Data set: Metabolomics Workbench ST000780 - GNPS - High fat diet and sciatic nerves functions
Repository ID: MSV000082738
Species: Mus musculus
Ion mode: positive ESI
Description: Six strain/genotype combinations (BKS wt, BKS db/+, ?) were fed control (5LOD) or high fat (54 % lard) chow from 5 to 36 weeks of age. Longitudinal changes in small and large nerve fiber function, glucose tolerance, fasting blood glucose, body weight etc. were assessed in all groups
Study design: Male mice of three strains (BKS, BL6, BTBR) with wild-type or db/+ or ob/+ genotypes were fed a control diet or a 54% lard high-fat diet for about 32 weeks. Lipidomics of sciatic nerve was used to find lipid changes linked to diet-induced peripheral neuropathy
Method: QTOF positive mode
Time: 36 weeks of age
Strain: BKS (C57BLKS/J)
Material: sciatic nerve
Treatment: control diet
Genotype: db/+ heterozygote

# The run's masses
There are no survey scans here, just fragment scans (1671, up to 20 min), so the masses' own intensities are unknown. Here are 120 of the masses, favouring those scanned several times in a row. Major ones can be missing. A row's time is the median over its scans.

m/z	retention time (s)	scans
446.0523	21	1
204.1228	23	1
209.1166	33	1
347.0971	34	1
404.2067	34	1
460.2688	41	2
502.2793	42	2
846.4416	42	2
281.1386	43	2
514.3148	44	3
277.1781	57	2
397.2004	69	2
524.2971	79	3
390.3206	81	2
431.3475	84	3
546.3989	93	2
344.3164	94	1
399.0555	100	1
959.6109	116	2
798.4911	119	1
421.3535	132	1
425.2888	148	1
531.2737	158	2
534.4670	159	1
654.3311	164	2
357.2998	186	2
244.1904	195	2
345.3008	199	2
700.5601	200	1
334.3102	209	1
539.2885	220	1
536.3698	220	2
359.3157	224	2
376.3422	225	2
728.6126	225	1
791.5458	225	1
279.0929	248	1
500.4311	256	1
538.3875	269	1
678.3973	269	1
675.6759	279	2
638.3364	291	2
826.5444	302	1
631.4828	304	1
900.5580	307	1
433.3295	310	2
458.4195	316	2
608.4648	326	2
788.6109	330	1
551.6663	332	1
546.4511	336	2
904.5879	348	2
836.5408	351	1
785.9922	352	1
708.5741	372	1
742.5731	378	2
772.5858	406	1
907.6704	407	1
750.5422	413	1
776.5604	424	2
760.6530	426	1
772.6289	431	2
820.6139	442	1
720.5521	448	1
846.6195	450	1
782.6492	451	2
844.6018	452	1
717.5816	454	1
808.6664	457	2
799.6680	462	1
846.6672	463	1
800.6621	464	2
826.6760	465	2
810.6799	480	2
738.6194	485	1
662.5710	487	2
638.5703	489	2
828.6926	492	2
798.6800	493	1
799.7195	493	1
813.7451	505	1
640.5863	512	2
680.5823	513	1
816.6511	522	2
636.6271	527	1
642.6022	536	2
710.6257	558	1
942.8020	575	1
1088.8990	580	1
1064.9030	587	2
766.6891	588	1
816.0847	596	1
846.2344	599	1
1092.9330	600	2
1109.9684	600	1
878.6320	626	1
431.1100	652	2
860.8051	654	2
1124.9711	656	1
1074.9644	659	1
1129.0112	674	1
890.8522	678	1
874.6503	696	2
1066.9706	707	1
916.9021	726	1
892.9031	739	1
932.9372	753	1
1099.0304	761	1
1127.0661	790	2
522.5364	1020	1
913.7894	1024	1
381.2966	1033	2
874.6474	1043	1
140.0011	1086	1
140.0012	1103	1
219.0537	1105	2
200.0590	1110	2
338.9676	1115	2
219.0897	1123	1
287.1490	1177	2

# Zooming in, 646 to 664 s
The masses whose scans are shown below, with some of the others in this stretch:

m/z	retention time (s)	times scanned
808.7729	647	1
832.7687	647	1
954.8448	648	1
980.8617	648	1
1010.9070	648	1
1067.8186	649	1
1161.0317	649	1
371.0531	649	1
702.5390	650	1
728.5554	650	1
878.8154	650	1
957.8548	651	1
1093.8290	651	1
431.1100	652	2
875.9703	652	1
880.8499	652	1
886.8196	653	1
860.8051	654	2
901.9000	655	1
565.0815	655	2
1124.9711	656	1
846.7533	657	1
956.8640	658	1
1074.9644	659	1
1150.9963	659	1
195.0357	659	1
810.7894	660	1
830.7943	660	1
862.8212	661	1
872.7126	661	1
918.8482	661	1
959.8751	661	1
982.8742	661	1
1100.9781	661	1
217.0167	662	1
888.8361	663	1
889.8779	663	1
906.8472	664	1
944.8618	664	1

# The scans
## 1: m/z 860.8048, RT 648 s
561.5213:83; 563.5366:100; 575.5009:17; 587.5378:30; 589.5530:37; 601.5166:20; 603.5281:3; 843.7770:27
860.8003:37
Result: The ion is C55H106NO5+. This scan alone may not settle the call.

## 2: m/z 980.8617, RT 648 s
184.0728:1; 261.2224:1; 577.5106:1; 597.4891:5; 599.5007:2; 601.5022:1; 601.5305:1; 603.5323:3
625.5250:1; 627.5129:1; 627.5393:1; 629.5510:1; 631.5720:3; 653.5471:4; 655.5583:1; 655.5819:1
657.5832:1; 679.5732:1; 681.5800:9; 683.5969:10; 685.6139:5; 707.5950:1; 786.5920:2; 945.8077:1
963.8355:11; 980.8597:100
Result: Losses from the precursor: NH3 to 963.8355. The ion is C63H114NO6+. Confidence 0.95. Class: Glycerolipids. This scan alone may not settle the call.

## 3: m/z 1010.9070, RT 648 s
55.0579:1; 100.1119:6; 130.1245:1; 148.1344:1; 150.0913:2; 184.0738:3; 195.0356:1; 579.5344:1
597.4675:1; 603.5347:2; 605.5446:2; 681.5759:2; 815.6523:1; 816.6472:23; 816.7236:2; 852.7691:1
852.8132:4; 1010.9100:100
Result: Peaks explained: 852.8132 C57H106NO3+, 603.5347 C39H71O4+, 150.0913 C9H12NO+. Ion formula probably C65H120NO6+.

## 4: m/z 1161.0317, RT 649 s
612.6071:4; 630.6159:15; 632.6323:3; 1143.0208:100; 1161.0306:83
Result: Losses from the precursor: H2O to 1143.0208. Ion C72H138NO9+, likely [M+H]+ of C72H137NO9; structure open. Confidence 0.76.

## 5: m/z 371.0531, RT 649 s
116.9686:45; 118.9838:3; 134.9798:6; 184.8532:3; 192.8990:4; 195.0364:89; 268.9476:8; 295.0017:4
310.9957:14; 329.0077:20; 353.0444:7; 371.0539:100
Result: Reads as metal adduct ion. Confidence 0.78.

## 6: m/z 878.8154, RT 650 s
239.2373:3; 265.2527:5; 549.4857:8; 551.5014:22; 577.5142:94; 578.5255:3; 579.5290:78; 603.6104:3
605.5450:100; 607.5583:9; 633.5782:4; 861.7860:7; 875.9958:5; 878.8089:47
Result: The ion is C55H108NO6+. This scan alone may not settle the call.

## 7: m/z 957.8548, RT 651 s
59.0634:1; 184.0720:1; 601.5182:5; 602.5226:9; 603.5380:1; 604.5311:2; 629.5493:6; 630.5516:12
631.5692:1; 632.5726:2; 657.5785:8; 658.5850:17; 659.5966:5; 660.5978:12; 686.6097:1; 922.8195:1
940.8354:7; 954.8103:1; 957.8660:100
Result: Losses from the precursor: NH3 to 940.8354. Ion formula probably C60H113N2O6+. Another ion of the same compound would help confirm this. Confidence 0.74.

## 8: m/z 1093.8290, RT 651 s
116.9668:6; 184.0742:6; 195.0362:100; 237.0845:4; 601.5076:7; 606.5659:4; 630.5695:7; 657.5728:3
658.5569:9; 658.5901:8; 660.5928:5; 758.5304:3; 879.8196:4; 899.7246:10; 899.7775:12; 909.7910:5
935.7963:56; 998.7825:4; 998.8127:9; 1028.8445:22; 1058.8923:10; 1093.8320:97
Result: Tentatively the lipid PC 58:11 (C66H110NO8P, [M+NH4]+). Confidence 0.66.

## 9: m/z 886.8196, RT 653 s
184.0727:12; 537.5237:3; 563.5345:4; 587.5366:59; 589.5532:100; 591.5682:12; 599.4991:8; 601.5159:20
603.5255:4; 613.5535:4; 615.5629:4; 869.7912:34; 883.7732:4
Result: Ion formula probably C57H108NO5+.

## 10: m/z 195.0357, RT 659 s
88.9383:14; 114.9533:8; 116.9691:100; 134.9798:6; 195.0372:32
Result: Reads as inorganic or metal-containing ion. Confidence 0.80.

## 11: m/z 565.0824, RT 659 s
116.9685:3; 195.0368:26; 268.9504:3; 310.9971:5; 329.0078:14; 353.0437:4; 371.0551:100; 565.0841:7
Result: Ranked ion formulas (unconfirmed): C27H22N2O8PS+ 0.13.

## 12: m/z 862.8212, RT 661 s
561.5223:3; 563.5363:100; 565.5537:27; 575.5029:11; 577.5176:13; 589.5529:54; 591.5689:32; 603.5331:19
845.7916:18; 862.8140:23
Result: The ion is C55H108NO5+.

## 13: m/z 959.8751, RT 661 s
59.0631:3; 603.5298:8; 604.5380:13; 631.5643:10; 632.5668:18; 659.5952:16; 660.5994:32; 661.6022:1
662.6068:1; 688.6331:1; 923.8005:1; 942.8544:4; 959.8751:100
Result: The ion is C60H115N2O6+. Another ion of the same compound would help confirm this. Confidence 0.95.

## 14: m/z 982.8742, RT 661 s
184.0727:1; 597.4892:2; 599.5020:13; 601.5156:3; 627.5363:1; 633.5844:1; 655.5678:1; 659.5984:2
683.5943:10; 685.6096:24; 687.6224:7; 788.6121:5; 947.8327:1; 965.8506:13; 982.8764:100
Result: Losses from the precursor: NH3 to 965.8506. The ion is C63H116NO6+. Confidence 0.99. Class: Glycerolipids.

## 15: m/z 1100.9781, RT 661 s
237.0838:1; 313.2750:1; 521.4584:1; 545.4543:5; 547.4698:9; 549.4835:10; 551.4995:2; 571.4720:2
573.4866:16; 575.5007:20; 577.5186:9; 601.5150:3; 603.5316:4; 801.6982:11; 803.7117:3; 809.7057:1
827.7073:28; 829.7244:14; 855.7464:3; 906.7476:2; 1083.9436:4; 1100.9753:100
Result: Ion formula probably C69H130NO8+.

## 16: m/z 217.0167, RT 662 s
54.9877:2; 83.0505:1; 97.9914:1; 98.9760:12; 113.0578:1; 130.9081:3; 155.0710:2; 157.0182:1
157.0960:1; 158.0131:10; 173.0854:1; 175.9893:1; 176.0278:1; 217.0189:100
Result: Likely iron adduct ion: FeC10H11NO+. Confidence 0.55.

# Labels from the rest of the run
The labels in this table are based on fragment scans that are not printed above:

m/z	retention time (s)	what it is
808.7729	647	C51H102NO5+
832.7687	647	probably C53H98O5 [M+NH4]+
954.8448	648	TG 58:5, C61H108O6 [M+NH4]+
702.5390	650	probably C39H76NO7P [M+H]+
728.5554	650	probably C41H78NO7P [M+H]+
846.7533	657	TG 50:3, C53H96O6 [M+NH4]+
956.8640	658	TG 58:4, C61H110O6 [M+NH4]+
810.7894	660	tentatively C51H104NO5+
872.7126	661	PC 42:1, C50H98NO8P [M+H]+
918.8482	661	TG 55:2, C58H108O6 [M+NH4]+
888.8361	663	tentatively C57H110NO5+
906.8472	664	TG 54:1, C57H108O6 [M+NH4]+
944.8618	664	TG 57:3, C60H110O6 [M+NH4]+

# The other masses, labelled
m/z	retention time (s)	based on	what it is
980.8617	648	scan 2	probably C63H114NO6+
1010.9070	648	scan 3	tentatively C65H120NO6+
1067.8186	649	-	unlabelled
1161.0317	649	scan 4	probably C72H137NO9 [M+H]+
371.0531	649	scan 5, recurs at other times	probably a metal adduct ion (perhaps background, or a peak's tail)
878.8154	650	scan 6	probably C55H108NO6+
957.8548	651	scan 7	tentatively C60H113N2O6+
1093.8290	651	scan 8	tentatively PC 58:11, C66H110NO8P [M+NH4]+
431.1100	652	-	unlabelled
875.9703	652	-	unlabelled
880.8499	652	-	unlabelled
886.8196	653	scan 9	tentatively C57H108NO5+
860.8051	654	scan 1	probably C55H106NO5+
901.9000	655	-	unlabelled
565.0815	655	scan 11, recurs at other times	unlabelled (perhaps background, or a peak's tail)
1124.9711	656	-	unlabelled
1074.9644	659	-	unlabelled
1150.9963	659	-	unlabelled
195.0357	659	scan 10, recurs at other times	probably an inorganic or metal-containing ion (perhaps background, or a peak's tail)
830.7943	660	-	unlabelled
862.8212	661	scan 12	probably C55H108NO5+
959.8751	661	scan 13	probably C60H115N2O6+
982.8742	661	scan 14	C63H116NO6+
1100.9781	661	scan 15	tentatively C69H130NO8+
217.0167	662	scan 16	probably an iron adduct ion
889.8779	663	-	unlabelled